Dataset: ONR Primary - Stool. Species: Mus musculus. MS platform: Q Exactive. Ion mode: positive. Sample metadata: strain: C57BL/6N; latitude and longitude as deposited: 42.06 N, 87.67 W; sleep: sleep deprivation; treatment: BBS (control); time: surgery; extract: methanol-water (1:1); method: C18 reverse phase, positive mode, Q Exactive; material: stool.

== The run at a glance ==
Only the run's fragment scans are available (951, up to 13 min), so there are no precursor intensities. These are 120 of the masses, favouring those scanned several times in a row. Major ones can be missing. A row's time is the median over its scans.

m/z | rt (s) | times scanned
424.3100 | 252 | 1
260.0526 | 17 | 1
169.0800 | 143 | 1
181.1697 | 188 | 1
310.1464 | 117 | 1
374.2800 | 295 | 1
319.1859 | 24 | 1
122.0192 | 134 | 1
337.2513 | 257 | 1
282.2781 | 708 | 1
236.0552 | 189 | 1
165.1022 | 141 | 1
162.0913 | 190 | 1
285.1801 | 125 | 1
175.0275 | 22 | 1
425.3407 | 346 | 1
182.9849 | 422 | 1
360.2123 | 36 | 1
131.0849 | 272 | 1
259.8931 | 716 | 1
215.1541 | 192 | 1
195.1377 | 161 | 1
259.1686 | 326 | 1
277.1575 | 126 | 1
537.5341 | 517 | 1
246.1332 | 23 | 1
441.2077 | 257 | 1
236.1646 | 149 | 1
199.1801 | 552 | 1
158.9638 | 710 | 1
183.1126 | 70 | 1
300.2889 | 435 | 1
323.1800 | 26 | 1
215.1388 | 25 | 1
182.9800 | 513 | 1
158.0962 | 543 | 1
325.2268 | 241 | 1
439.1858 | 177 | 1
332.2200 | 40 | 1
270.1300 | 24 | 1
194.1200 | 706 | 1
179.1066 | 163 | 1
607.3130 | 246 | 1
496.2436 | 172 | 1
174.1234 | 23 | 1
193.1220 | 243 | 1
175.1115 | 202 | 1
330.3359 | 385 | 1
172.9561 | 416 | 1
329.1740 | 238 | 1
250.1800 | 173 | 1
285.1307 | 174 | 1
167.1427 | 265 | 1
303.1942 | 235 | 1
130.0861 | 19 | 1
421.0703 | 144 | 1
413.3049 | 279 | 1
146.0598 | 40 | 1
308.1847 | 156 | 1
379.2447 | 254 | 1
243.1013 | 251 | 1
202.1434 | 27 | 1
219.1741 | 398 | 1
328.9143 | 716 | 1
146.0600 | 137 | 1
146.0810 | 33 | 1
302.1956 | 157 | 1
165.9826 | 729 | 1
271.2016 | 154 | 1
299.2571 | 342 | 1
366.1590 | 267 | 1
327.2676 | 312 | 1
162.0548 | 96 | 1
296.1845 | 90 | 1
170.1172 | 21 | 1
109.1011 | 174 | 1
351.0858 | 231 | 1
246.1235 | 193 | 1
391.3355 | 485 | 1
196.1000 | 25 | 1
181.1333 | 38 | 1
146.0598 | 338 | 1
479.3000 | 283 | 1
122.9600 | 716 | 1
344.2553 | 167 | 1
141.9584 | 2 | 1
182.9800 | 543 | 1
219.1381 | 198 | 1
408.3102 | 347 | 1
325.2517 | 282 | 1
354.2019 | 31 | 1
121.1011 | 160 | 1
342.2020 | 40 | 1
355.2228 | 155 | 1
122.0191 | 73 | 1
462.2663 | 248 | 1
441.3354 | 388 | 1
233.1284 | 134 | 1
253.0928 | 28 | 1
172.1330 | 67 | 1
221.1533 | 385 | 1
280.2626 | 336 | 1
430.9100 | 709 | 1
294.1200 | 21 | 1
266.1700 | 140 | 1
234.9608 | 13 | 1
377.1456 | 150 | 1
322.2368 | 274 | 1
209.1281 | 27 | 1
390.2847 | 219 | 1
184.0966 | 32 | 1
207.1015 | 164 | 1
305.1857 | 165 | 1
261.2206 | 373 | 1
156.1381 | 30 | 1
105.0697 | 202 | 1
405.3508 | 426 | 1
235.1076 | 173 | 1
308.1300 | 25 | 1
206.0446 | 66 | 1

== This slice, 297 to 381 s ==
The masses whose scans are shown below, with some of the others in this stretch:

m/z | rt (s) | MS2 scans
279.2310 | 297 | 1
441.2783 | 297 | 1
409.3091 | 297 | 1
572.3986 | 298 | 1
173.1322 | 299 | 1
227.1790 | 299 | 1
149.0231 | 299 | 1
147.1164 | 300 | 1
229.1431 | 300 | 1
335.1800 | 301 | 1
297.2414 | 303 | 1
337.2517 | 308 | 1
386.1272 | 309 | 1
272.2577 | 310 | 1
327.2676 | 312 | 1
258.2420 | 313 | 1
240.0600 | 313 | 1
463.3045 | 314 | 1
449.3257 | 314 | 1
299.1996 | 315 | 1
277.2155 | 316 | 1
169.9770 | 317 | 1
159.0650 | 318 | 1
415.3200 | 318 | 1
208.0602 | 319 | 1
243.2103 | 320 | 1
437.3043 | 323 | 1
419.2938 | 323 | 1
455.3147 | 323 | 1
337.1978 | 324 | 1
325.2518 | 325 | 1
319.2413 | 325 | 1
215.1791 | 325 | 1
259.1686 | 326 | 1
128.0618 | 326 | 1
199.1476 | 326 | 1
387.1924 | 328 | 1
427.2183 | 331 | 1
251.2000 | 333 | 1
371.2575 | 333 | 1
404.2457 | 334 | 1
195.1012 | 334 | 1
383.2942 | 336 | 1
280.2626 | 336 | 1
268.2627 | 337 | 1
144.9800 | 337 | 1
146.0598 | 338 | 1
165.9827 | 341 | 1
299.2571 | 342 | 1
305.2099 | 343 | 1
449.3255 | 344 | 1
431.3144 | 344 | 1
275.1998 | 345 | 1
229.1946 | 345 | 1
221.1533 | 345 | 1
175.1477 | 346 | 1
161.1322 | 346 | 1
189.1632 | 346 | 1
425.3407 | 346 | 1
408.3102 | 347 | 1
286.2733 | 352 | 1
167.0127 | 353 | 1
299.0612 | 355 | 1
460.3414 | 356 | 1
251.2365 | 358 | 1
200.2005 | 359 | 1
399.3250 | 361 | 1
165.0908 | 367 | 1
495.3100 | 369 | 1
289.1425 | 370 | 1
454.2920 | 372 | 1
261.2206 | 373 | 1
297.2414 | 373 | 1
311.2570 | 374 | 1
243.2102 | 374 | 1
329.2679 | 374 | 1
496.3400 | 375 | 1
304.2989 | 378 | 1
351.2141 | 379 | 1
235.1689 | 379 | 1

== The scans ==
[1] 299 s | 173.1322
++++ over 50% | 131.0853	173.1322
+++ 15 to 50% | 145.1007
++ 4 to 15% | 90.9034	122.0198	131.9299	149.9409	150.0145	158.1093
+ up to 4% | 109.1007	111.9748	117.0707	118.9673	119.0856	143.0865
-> Ion formula C13H17+; adduct and structure open.
Chance of each structure:
- 1,4,4-trimethyl-2,3-dihydronaphthalen-1-ol, CC1(C)CCC(C)(O)c2ccccc21 as [M+H-H2O]+, p=18%
- 1,1,6-Trimethyl-1,2-dihydronaphthalene, Cc1ccc2c(c1)C=CCC2(C)C as [M+H]+, p=6%
- 2-(5,6,7,8-tetrahydronaphthalen-2-yl)propan-2-ol, CC(C)(O)c1ccc2c(c1)CCCC2 as [M+H-H2O]+, p=5%
- none of these, p=71%
Annotated peaks:
- 173.1322 = C13H17+ (precursor)
- 158.1093 = C12H14+•
- 145.1007 = C11H13+ (C2H4 lost)
- 131.0853 = C10H11+ (C3H6 lost)
- 119.0856 = C9H11+ (C4H6 lost)
- 117.0707 = C9H9+ (C4H8 lost)
- 109.1007 = C8H13+ (C5H4 lost)

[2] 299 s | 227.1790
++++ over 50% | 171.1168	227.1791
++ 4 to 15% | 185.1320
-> Ion formula C17H23+; adduct and structure open.
Annotated peaks:
- 227.1791 = C17H23+ (precursor)
- 185.1320 = C14H17+ (C3H6 lost)
- 171.1168 = C13H15+ (C4H8 lost)

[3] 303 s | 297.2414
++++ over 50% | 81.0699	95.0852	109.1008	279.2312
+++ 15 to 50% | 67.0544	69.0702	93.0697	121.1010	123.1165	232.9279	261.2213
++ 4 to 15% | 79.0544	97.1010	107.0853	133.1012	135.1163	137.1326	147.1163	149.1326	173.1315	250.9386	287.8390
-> Ion formula C18H33O3+; adduct and structure open.
Annotated peaks:
- 279.2312 = C18H31O2+ (H2O lost)
- 261.2213 = C18H29O+ (2 H2O lost)
- 149.1326 = C11H17+ (C7H16O3 lost)
- 147.1163 = C11H15+
- 137.1326 = C10H17+ (C8H16O3 lost)
- 135.1163 = C10H15+ (C8H18O3 lost)
- 133.1012 = C10H13+
- 123.1165 = C9H15+ (C9H18O3 lost)
- 121.1010 = C9H13+ (C9H20O3 lost)
- 109.1008 = C8H13+ (C10H20O3 lost)
- 107.0853 = C8H11+ (C10H22O3 lost)
- 97.1010 = C7H13+
- 95.0852 = C7H11+
- 93.0697 = C7H9+
- 81.0699 = C6H9+
- 79.0544 = C6H7+
- 69.0702 = C5H9+
- 67.0544 = C5H7+

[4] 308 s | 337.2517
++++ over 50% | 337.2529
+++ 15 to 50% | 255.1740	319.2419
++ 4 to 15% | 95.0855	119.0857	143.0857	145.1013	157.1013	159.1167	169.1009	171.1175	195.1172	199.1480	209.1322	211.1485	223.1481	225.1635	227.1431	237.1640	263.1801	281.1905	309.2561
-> Ion formula C24H33O+; adduct and structure open.
Annotated peaks:
- 337.2529 = C24H33O+ (precursor)
- 319.2419 = C24H31+ (H2O lost)
- 309.2561 = C23H33+ (CO lost)
- 281.1905 = C20H25O+ (C4H8 lost)
- 263.1801 = C20H23+ (C4H10O lost)
- 255.1740 = C18H23O+ (C6H10 lost)
- 237.1640 = C18H21+ (C6H12O lost)
- 227.1431 = C16H19O+ (C8H14 lost)
- 225.1635 = C17H21+ (C7H12O lost)
- 223.1481 = C17H19+ (C7H14O lost)
- 211.1485 = C16H19+ (C8H14O lost)
- 209.1322 = C16H17+ (C8H16O lost)
- 199.1480 = C15H19+ (C9H14O lost)
- 195.1172 = C15H15+ (C9H18O lost)
- 171.1175 = C13H15+ (C11H18O lost)
- 169.1009 = C13H13+ (C11H20O lost)
- 159.1167 = C12H15+ (C12H18O lost)
- 157.1013 = C12H13+ (C12H20O lost)
- 145.1013 = C11H13+ (C13H20O lost)
- 143.0857 = C11H11+ (C13H22O lost)
- 119.0857 = C9H11+
- 95.0855 = C7H11+

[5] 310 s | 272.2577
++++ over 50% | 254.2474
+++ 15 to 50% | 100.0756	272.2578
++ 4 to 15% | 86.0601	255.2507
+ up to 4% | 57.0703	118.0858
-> Ion C16H34NO2+, likely [M+H]+ of C16H33NO2; structure open.
Chance of each structure for C16H33NO2 [M+H]+:
- CCCCCCCCCCCCN1CCOC(O)C1 (in silico), p=11%
- none of these, p=89%
Annotated peaks:
- 272.2578 = C16H34NO2+ (precursor)
- 254.2474 = C16H32NO+ (H2O lost)
- 100.0756 = C5H10NO+ (C11H24O lost)
- 86.0601 = C4H8NO+ (C12H26O lost)

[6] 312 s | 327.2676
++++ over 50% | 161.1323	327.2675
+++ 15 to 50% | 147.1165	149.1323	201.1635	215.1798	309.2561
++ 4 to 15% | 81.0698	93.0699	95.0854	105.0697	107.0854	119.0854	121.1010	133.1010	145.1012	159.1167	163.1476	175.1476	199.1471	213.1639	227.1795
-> Ion formula C23H35O+; adduct and structure open. Class: Steroids and steroid derivatives.
Annotated peaks:
- 327.2675 = C23H35O+ (precursor)
- 309.2561 = C23H33+ (H2O lost)
- 227.1795 = C17H23+ (C6H12O lost)
- 215.1798 = C16H23+ (C7H12O lost)
- 213.1639 = C16H21+ (C7H14O lost)
- 201.1635 = C15H21+ (C8H14O lost)
- 199.1471 = C15H19+ (C8H16O lost)
- 175.1476 = C13H19+ (C10H16O lost)
- 163.1476 = C12H19+ (C11H16O lost)
- 161.1323 = C12H17+ (C11H18O lost)
- 159.1167 = C12H15+ (C11H20O lost)
- 149.1323 = C11H17+ (C12H18O lost)
- 147.1165 = C11H15+ (C12H20O lost)
- 145.1012 = C11H13+ (C12H22O lost)
- 133.1010 = C10H13+ (C13H22O lost)
- 121.1010 = C9H13+
- 119.0854 = C9H11+
- 107.0854 = C8H11+
- 105.0697 = C8H9+
- 95.0854 = C7H11+
- 93.0699 = C7H9+
- 81.0698 = C6H9+

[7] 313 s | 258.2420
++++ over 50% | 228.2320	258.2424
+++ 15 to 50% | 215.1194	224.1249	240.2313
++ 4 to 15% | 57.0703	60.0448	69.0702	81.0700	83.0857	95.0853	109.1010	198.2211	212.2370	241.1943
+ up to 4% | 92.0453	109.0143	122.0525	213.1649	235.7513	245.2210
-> Ion C15H32NO2+, likely [M+H]+ of C15H31NO2; structure open.
Annotated peaks:
- 258.2424 = C15H32NO2+ (precursor)
- 240.2313 = C15H30NO+ (H2O lost)
- 228.2320 = C14H30NO+ (CH2O lost)
- 212.2370 = C14H30N+ (CH2O2 lost)
- 198.2211 = C13H28N+ (C2H4O2 lost)
- 109.1010 = C8H13+
- 95.0853 = C7H11+
- 83.0857 = C6H11+ (C9H21NO2 lost)
- 81.0700 = C6H9+
- 69.0702 = C5H9+ (C10H23NO2 lost)
- 60.0448 = C2H6NO+ (C13H26O lost)
- 57.0703 = C4H9+

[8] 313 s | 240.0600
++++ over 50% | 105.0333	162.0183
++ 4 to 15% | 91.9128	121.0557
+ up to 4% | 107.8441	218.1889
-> Formula candidates: C9H10N3O5+, score 0.09.

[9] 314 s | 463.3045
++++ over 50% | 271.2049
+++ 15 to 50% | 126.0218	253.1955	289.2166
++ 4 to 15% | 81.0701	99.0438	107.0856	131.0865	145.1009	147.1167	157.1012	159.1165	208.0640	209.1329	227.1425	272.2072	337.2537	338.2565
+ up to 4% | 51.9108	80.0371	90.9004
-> Ion C27H43O6+, likely [M+H]+ of C27H42O6; structure open.
Annotated peaks:
- 337.2537 = C24H33O+
- 289.2166 = C19H29O2+ (C8H14O4 lost)
- 271.2049 = C19H27O+ (C8H16O5 lost)
- 253.1955 = C19H25+
- 227.1425 = C16H19O+
- 209.1329 = C16H17+
- 159.1165 = C12H15+
- 157.1012 = C12H13+
- 147.1167 = C11H15+
- 145.1009 = C11H13+
- 107.0856 = C8H11+
- 99.0438 = C5H7O2+
- 81.0701 = C6H9+

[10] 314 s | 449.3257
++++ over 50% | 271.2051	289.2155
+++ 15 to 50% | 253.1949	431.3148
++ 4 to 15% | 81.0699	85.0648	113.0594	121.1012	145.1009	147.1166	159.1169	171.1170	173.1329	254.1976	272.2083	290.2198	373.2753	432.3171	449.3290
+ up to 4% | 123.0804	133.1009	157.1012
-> Ion C27H45O5+, likely [M+H]+ of C27H44O5; structure open. Class: Steroids and steroid derivatives.
Annotated peaks:
- 449.3290 = C27H45O5+ (precursor)
- 431.3148 = C27H43O4+ (H2O lost)
- 289.2155 = C19H29O2+ (C8H16O3 lost)
- 271.2051 = C19H27O+ (C8H18O4 lost)
- 173.1329 = C13H17+
- 171.1170 = C13H15+
- 159.1169 = C12H15+
- 147.1166 = C11H15+
- 145.1009 = C11H13+
- 121.1012 = C9H13+
- 113.0594 = C6H9O2+
- 85.0648 = C5H9O+
- 81.0699 = C6H9+

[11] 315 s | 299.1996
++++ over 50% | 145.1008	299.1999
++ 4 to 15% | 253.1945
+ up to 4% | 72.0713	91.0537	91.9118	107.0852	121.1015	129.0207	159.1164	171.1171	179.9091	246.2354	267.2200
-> Ion formula C20H27O2+; adduct and structure open.
Annotated peaks:
- 299.1999 = C20H27O2+ (precursor)
- 253.1945 = C19H25+ (CH2O2 lost)
- 171.1171 = C13H15+ (C7H12O2 lost)
- 159.1164 = C12H15+ (C8H12O2 lost)
- 145.1008 = C11H13+ (C9H14O2 lost)
- 121.1015 = C9H13+ (C11H14O2 lost)

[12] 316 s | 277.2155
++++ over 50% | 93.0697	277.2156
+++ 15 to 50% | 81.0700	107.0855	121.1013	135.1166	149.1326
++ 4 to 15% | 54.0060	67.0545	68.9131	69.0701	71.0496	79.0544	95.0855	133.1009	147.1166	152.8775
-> Ion formula C18H29O2+; adduct and structure open. Class: Fatty Acyls.
Annotated peaks:
- 277.2156 = C18H29O2+ (precursor)
- 149.1326 = C11H17+ (C7H12O2 lost)
- 147.1166 = C11H15+ (C7H14O2 lost)
- 135.1166 = C10H15+ (C8H14O2 lost)
- 133.1009 = C10H13+ (C8H16O2 lost)
- 121.1013 = C9H13+ (C9H16O2 lost)
- 107.0855 = C8H11+ (C10H18O2 lost)
- 95.0855 = C7H11+ (C11H18O2 lost)
- 93.0697 = C7H9+ (C11H20O2 lost)
- 81.0700 = C6H9+ (C12H20O2 lost)
- 79.0544 = C6H7+ (C12H22O2 lost)
- 71.0496 = C4H7O+
- 69.0701 = C5H9+
- 67.0545 = C5H7+

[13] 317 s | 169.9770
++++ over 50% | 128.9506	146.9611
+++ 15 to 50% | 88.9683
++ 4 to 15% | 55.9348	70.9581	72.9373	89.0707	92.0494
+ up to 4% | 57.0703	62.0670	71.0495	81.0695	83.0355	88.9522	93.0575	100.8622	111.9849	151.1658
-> Likely inorganic or metal-containing ion.

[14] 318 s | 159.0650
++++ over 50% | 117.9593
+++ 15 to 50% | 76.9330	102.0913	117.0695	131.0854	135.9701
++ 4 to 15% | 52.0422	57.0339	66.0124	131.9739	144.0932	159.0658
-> Likely inorganic or metal-containing ion. A better scan would help confirm this.

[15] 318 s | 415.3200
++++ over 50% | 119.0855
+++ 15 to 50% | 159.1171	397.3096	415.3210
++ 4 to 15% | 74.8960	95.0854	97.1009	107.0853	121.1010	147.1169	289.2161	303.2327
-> Ion formula C27H43O3+; adduct and structure open. Class: Steroids and steroid derivatives.
Annotated peaks:
- 415.3210 = C27H43O3+ (precursor)
- 397.3096 = C27H41O2+ (H2O lost)
- 303.2327 = C20H31O2+ (C7H12O lost)
- 289.2161 = C19H29O2+ (C8H14O lost)
- 159.1171 = C12H15+
- 147.1169 = C11H15+
- 121.1010 = C9H13+
- 119.0855 = C9H11+
- 107.0853 = C8H11+
- 97.1009 = C7H13+
- 95.0854 = C7H11+

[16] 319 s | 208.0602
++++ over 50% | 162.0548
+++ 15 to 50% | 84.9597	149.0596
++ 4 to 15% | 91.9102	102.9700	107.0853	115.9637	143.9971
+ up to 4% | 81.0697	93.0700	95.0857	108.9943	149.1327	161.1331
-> Ion C10H10NO4+, likely [M+H]+ of C10H9NO4; structure open.
Annotated peaks:
- 162.0548 = C9H8NO2+ (CH2O2 lost)
- 149.0596 = C9H9O2+ (CHNO2 lost)

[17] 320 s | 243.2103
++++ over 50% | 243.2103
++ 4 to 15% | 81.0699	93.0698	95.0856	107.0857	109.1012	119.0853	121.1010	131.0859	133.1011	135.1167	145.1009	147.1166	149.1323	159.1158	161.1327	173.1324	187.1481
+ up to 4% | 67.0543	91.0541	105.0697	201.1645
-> Ion formula C18H27+; adduct and structure open.
Annotated peaks:
- 243.2103 = C18H27+ (precursor)
- 201.1645 = C15H21+ (C3H6 lost)
- 187.1481 = C14H19+ (C4H8 lost)
- 173.1324 = C13H17+ (C5H10 lost)
- 161.1327 = C12H17+ (C6H10 lost)
- 159.1158 = C12H15+ (C6H12 lost)
- 149.1323 = C11H17+ (C7H10 lost)
- 147.1166 = C11H15+ (C7H12 lost)
- 145.1009 = C11H13+ (C7H14 lost)
- 135.1167 = C10H15+ (C8H12 lost)
- 133.1011 = C10H13+ (C8H14 lost)
- 131.0859 = C10H11+ (C8H16 lost)
- 121.1010 = C9H13+ (C9H14 lost)
- 119.0853 = C9H11+ (C9H16 lost)
- 109.1012 = C8H13+ (C10H14 lost)
- 107.0857 = C8H11+ (C10H16 lost)
- 105.0697 = C8H9+ (C10H18 lost)
- 95.0856 = C7H11+ (C11H16 lost)
- 93.0698 = C7H9+ (C11H18 lost)
- 91.0541 = C7H7+ (C11H20 lost)
- 81.0699 = C6H9+ (C12H18 lost)
- 67.0543 = C5H7+ (C13H20 lost)

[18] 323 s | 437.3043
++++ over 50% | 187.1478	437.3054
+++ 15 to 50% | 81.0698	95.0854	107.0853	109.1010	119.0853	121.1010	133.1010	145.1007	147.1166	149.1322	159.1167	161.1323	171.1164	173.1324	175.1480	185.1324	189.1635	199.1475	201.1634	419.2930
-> Ion formula C29H41O3+; adduct and structure open.
Annotated peaks:
- 437.3054 = C29H41O3+ (precursor)
- 419.2930 = C29H39O2+ (H2O lost)
- 201.1634 = C15H21+
- 199.1475 = C15H19+
- 189.1635 = C14H21+
- 187.1478 = C14H19+
- 185.1324 = C14H17+
- 175.1480 = C13H19+
- 173.1324 = C13H17+
- 171.1164 = C13H15+
- 161.1323 = C12H17+
- 159.1167 = C12H15+
- 149.1322 = C11H17+
- 147.1166 = C11H15+
- 145.1007 = C11H13+
- 133.1010 = C10H13+
- 121.1010 = C9H13+
- 119.0853 = C9H11+
- 109.1010 = C8H13+
- 107.0853 = C8H11+
- 95.0854 = C7H11+
- 81.0698 = C6H9+

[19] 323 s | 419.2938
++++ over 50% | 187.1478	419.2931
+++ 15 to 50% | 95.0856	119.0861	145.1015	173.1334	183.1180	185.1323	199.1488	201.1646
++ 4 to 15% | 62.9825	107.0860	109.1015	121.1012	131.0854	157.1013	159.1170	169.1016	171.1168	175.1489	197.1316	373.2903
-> Ion formula C29H39O2+; adduct and structure open.
Annotated peaks:
- 419.2931 = C29H39O2+ (precursor)
- 199.1488 = C15H19+
- 197.1316 = C15H17+
- 187.1478 = C14H19+
- 185.1323 = C14H17+
- 171.1168 = C13H15+
- 169.1016 = C13H13+
- 159.1170 = C12H15+
- 157.1013 = C12H13+
- 145.1015 = C11H13+
- 131.0854 = C10H11+
- 121.1012 = C9H13+
- 119.0861 = C9H11+
- 109.1015 = C8H13+
- 107.0860 = C8H11+
- 95.0856 = C7H11+

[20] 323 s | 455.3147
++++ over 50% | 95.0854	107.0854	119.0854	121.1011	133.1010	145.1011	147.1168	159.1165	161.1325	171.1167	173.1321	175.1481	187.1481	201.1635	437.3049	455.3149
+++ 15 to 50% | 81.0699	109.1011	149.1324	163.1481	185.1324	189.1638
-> Ion formula C29H43O4+; adduct and structure open.
Annotated peaks:
- 455.3149 = C29H43O4+ (precursor)
- 437.3049 = C29H41O3+ (H2O lost)
- 201.1635 = C15H21+
- 189.1638 = C14H21+
- 187.1481 = C14H19+
- 185.1324 = C14H17+
- 175.1481 = C13H19+
- 173.1321 = C13H17+
- 171.1167 = C13H15+
- 163.1481 = C12H19+
- 161.1325 = C12H17+
- 159.1165 = C12H15+
- 149.1324 = C11H17+
- 147.1168 = C11H15+
- 145.1011 = C11H13+
- 133.1010 = C10H13+
- 121.1011 = C9H13+
- 119.0854 = C9H11+
- 109.1011 = C8H13+
- 107.0854 = C8H11+
- 95.0854 = C7H11+
- 81.0699 = C6H9+

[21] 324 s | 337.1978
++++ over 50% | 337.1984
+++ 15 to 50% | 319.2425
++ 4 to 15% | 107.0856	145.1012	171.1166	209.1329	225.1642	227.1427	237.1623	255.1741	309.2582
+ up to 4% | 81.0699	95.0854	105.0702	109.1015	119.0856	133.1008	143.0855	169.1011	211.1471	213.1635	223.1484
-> Best ion formula, uncertain: C17H30NaO5+. This ion alone may not settle the call.
Annotated peaks:
- 337.1984 = C17H30NaO5+ (precursor)
- 227.1427 = C16H19O+
- 213.1635 = C16H21+
- 211.1471 = C16H19+
- 209.1329 = C16H17+
- 171.1166 = C13H15+
- 169.1011 = C13H13+
- 145.1012 = C11H13+
- 143.0855 = C11H11+
- 133.1008 = C10H13+
- 119.0856 = C9H11+
- 109.1015 = C8H13+
- 107.0856 = C8H11+
- 105.0702 = C8H9+
- 95.0854 = C7H11+
- 81.0699 = C6H9+

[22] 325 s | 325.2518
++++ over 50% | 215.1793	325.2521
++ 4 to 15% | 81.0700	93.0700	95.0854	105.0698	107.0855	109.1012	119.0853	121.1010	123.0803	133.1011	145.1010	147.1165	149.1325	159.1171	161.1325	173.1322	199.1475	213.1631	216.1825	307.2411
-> Ion formula C23H33O+; adduct and structure open.
Annotated peaks:
- 325.2521 = C23H33O+ (precursor)
- 307.2411 = C23H31+ (H2O lost)
- 215.1793 = C16H23+ (C7H10O lost)
- 213.1631 = C16H21+ (C7H12O lost)
- 199.1475 = C15H19+ (C8H14O lost)
- 173.1322 = C13H17+ (C10H16O lost)
- 161.1325 = C12H17+ (C11H16O lost)
- 159.1171 = C12H15+ (C11H18O lost)
- 149.1325 = C11H17+ (C12H16O lost)
- 147.1165 = C11H15+ (C12H18O lost)
- 145.1010 = C11H13+ (C12H20O lost)
- 133.1011 = C10H13+ (C13H20O lost)
- 123.0803 = C8H11O+
- 121.1010 = C9H13+
- 119.0853 = C9H11+
- 109.1012 = C8H13+
- 107.0855 = C8H11+
- 105.0698 = C8H9+
- 95.0854 = C7H11+
- 93.0700 = C7H9+
- 81.0700 = C6H9+

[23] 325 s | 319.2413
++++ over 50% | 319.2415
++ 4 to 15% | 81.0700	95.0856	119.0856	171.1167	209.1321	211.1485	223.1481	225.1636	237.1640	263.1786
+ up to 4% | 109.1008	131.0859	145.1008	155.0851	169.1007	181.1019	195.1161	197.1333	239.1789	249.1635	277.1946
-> Ion formula C24H31+; adduct and structure open.
Annotated peaks:
- 319.2415 = C24H31+ (precursor)
- 277.1946 = C21H25+ (C3H6 lost)
- 263.1786 = C20H23+ (C4H8 lost)
- 249.1635 = C19H21+ (C5H10 lost)
- 239.1789 = C18H23+ (C6H8 lost)
- 237.1640 = C18H21+ (C6H10 lost)
- 225.1636 = C17H21+ (C7H10 lost)
- 223.1481 = C17H19+ (C7H12 lost)
- 211.1485 = C16H19+ (C8H12 lost)
- 209.1321 = C16H17+ (C8H14 lost)
- 195.1161 = C15H15+ (C9H16 lost)
- 181.1019 = C14H13+ (C10H18 lost)
- 171.1167 = C13H15+ (C11H16 lost)
- 169.1007 = C13H13+ (C11H18 lost)
- 155.0851 = C12H11+ (C12H20 lost)
- 145.1008 = C11H13+ (C13H18 lost)
- 131.0859 = C10H11+ (C14H20 lost)
- 119.0856 = C9H11+
- 109.1008 = C8H13+
- 95.0856 = C7H11+
- 81.0700 = C6H9+

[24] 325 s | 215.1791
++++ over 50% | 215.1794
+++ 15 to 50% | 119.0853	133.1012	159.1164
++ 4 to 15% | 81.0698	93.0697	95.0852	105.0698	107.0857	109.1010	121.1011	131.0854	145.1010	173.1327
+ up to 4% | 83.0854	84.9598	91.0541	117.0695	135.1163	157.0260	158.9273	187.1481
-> Ion formula C16H23+; adduct and structure open.
Annotated peaks:
- 215.1794 = C16H23+ (precursor)
- 187.1481 = C14H19+ (C2H4 lost)
- 173.1327 = C13H17+ (C3H6 lost)
- 159.1164 = C12H15+ (C4H8 lost)
- 145.1010 = C11H13+ (C5H10 lost)
- 135.1163 = C10H15+ (C6H8 lost)
- 133.1012 = C10H13+ (C6H10 lost)
- 131.0854 = C10H11+ (C6H12 lost)
- 121.1011 = C9H13+ (C7H10 lost)
- 119.0853 = C9H11+ (C7H12 lost)
- 117.0695 = C9H9+ (C7H14 lost)
- 109.1010 = C8H13+ (C8H10 lost)
- 107.0857 = C8H11+ (C8H12 lost)
- 105.0698 = C8H9+ (C8H14 lost)
- 95.0852 = C7H11+ (C9H12 lost)
- 93.0697 = C7H9+ (C9H14 lost)
- 91.0541 = C7H7+ (C9H16 lost)
- 83.0854 = C6H11+ (C10H12 lost)
- 81.0698 = C6H9+ (C10H14 lost)

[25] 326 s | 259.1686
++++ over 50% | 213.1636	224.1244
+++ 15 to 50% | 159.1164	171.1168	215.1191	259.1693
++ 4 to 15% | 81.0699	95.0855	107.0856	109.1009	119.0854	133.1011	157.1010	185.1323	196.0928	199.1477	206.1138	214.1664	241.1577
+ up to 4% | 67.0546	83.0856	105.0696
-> Ion formula C17H23O2+; adduct and structure open.
Annotated peaks:
- 259.1693 = C17H23O2+ (precursor)
- 241.1577 = C17H21O+ (H2O lost)
- 213.1636 = C16H21+ (CH2O2 lost)
- 199.1477 = C15H19+ (C2H4O2 lost)
- 185.1323 = C14H17+ (C3H6O2 lost)
- 171.1168 = C13H15+ (C4H8O2 lost)
- 159.1164 = C12H15+ (C5H8O2 lost)
- 157.1010 = C12H13+ (C5H10O2 lost)
- 133.1011 = C10H13+ (C7H10O2 lost)
- 119.0854 = C9H11+ (C8H12O2 lost)
- 109.1009 = C8H13+ (C9H10O2 lost)
- 107.0856 = C8H11+ (C9H12O2 lost)
- 95.0855 = C7H11+ (C10H12O2 lost)
- 81.0699 = C6H9+ (C11H14O2 lost)

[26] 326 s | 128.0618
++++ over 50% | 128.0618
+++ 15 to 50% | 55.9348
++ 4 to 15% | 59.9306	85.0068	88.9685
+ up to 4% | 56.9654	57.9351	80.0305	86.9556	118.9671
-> Likely inorganic or metal-containing ion. A better scan would help confirm this.

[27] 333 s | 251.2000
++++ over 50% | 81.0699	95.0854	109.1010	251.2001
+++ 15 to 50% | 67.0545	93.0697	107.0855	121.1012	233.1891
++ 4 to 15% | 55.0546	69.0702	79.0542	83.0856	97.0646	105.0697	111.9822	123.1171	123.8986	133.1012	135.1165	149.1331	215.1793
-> Ion formula C16H27O2+; adduct and structure open. Class: Fatty Acyls.
Annotated peaks:
- 251.2001 = C16H27O2+ (precursor)
- 233.1891 = C16H25O+ (H2O lost)
- 215.1793 = C16H23+ (2 H2O lost)
- 149.1331 = C11H17+ (C5H10O2 lost)
- 135.1165 = C10H15+ (C6H12O2 lost)
- 133.1012 = C10H13+ (C6H14O2 lost)
- 123.1171 = C9H15+ (C7H12O2 lost)
- 121.1012 = C9H13+ (C7H14O2 lost)
- 109.1010 = C8H13+ (C8H14O2 lost)
- 107.0855 = C8H11+ (C8H16O2 lost)
- 105.0697 = C8H9+ (C8H18O2 lost)
- 97.0646 = C6H9O+ (C10H18O lost)
- 95.0854 = C7H11+ (C9H16O2 lost)
- 93.0697 = C7H9+ (C9H18O2 lost)
- 83.0856 = C6H11+ (C10H16O2 lost)
- 81.0699 = C6H9+ (C10H18O2 lost)
- 79.0542 = C6H7+ (C10H20O2 lost)
- 69.0702 = C5H9+ (C11H18O2 lost)
- 67.0545 = C5H7+ (C11H20O2 lost)
- 55.0546 = C4H7+ (C12H20O2 lost)

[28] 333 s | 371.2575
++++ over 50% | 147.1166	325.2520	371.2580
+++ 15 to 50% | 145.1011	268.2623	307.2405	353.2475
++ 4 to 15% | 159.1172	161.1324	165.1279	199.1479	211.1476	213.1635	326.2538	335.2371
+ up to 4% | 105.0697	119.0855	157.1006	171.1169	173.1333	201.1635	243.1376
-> Ion formula C24H35O3+; adduct and structure open.
Annotated peaks:
- 371.2580 = C24H35O3+ (precursor)
- 353.2475 = C24H33O2+ (H2O lost)
- 335.2371 = C24H31O+ (2 H2O lost)
- 325.2520 = C23H33O+ (CH2O2 lost)
- 307.2405 = C23H31+ (CH2O2 + H2O lost)
- 213.1635 = C16H21+ (C8H14O3 lost)
- 211.1476 = C16H19+ (C8H16O3 lost)
- 199.1479 = C15H19+ (C9H16O3 lost)
- 165.1279 = C11H17O+
- 161.1324 = C12H17+
- 159.1172 = C12H15+
- 147.1166 = C11H15+
- 145.1011 = C11H13+

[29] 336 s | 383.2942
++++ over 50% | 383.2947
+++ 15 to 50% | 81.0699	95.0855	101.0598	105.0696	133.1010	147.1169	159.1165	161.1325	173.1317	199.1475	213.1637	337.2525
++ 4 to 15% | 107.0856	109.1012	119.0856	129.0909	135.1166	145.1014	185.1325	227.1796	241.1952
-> Ion formula C26H39O2+; adduct and structure open. Class: Steroids and steroid derivatives.
Annotated peaks:
- 383.2947 = C26H39O2+ (precursor)
- 337.2525 = C24H33O+ (C2H6O lost)
- 241.1952 = C18H25+ (C8H14O2 lost)
- 227.1796 = C17H23+ (C9H16O2 lost)
- 213.1637 = C16H21+ (C10H18O2 lost)
- 199.1475 = C15H19+ (C11H20O2 lost)
- 185.1325 = C14H17+ (C12H22O2 lost)
- 173.1317 = C13H17+
- 161.1325 = C12H17+
- 159.1165 = C12H15+
- 147.1169 = C11H15+
- 145.1014 = C11H13+
- 135.1166 = C10H15+
- 133.1010 = C10H13+
- 129.0909 = C7H13O2+
- 119.0856 = C9H11+
- 109.1012 = C8H13+
- 107.0856 = C8H11+
- 105.0696 = C8H9+
- 101.0598 = C5H9O2+
- 95.0855 = C7H11+
- 81.0699 = C6H9+

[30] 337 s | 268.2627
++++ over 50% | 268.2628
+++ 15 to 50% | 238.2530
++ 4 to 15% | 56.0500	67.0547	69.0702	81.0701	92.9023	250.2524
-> Ion formula C17H34NO+; adduct and structure open.
Annotated peaks:
- 268.2628 = C17H34NO+ (precursor)
- 250.2524 = C17H32N+ (H2O lost)
- 238.2530 = C16H32N+ (CH2O lost)
- 81.0701 = C6H9+ (C11H25NO lost)
- 69.0702 = C5H9+ (C12H25NO lost)
- 67.0547 = C5H7+
- 56.0500 = C3H6N+

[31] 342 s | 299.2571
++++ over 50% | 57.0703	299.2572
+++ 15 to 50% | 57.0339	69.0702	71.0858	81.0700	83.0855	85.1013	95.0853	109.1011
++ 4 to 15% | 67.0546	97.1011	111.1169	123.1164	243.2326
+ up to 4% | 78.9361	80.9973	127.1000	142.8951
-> Ion formula C18H35O3+; adduct and structure open. Class: Glycerolipids.
Annotated peaks:
- 299.2572 = C18H35O3+ (precursor)
- 243.2326 = C15H31O2+ (C3H4O lost)
- 123.1164 = C9H15+ (C9H20O3 lost)
- 111.1169 = C8H15+ (C10H20O3 lost)
- 109.1011 = C8H13+ (C10H22O3 lost)
- 97.1011 = C7H13+
- 95.0853 = C7H11+
- 85.1013 = C6H13+
- 83.0855 = C6H11+
- 81.0700 = C6H9+
- 71.0858 = C5H11+
- 69.0702 = C5H9+
- 67.0546 = C5H7+
- 57.0703 = C4H9+
- 57.0339 = C3H5O+

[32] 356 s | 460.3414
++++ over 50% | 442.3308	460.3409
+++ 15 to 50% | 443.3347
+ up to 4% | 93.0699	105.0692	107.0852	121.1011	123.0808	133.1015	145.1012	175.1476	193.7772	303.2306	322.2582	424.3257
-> Ion formula C28H46NO4+; adduct and structure open.
Annotated peaks:
- 460.3409 = C28H46NO4+ (precursor)
- 442.3308 = C28H44NO3+ (H2O lost)

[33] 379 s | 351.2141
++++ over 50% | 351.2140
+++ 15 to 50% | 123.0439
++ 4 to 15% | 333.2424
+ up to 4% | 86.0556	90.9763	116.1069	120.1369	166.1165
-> Best ion formula, uncertain: C18H32NaO5+. This ion alone may not settle the call.
Annotated peaks:
- 351.2140 = C18H32NaO5+ (precursor)
- 123.0439 = C7H7O2+

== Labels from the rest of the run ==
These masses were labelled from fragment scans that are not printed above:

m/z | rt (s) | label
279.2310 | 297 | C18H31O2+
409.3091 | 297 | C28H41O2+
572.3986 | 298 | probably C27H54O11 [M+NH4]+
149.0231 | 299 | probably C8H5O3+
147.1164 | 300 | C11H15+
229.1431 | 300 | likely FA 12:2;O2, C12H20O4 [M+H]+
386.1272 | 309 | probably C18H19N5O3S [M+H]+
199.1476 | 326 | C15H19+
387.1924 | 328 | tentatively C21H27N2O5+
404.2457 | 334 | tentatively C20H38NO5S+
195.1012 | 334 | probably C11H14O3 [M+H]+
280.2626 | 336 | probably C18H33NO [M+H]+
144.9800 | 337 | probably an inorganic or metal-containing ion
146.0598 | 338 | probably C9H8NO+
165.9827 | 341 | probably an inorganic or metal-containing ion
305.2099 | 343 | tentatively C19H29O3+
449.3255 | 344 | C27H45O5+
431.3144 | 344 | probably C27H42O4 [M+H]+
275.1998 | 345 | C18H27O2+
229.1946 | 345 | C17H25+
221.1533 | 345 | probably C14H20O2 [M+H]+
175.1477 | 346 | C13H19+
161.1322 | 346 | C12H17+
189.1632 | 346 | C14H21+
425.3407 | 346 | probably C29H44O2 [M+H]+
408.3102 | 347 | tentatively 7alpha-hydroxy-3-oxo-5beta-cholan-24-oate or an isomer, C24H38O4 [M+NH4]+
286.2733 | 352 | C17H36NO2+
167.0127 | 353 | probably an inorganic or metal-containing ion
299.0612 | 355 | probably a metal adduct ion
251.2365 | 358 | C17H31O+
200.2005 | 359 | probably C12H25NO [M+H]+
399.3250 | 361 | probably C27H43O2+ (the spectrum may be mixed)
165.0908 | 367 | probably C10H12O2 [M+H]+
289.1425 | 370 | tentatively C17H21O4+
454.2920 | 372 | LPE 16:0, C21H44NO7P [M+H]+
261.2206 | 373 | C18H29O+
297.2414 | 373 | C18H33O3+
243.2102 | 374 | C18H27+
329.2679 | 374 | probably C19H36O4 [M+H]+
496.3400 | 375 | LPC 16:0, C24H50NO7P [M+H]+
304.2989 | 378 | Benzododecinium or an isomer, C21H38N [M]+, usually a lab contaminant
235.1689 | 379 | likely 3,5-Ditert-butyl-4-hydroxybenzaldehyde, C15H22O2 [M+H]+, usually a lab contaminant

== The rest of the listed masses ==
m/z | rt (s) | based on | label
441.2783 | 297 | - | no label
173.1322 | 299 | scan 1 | C13H17+
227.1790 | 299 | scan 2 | C17H23+
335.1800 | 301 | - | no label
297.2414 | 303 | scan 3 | C18H33O3+
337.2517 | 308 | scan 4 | C24H33O+
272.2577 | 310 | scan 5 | probably C16H33NO2 [M+H]+
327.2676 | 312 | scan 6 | C23H35O+
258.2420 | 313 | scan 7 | probably C15H31NO2 [M+H]+
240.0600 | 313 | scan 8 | no label
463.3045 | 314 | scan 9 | probably C27H42O6 [M+H]+
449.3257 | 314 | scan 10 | probably C27H44O5 [M+H]+
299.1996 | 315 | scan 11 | C20H27O2+
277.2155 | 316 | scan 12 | C18H29O2+
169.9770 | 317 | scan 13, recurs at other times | probably an inorganic or metal-containing ion (perhaps background, or a peak's tail)
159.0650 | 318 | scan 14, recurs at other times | probably an inorganic or metal-containing ion (perhaps background, or a peak's tail)
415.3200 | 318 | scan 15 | C27H43O3+
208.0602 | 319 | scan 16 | probably C10H9NO4 [M+H]+
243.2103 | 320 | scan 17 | C18H27+
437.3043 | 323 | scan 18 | C29H41O3+
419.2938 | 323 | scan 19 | C29H39O2+
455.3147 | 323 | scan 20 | C29H43O4+
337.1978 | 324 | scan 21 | tentatively C17H30NaO5+
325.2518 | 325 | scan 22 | C23H33O+
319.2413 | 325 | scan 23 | C24H31+
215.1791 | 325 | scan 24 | C16H23+
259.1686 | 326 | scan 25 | C17H23O2+
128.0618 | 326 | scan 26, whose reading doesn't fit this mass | no label
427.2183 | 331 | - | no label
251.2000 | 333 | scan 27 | C16H27O2+
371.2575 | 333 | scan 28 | C24H35O3+
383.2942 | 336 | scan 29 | C26H39O2+
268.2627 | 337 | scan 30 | C17H34NO+
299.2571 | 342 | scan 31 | C18H35O3+
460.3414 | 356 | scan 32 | C28H46NO4+
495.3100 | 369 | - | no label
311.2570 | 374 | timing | probably [M+H-H2O]+ of the molecule that gives 329.2679 (C19H36O4)
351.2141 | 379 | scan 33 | tentatively C18H32NaO5+

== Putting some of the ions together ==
- At 374 s, 2 masses probably come from one molecule, C19H36O4: 329.2679 [M+H]+ and 311.2570 [M+H-H2O]+.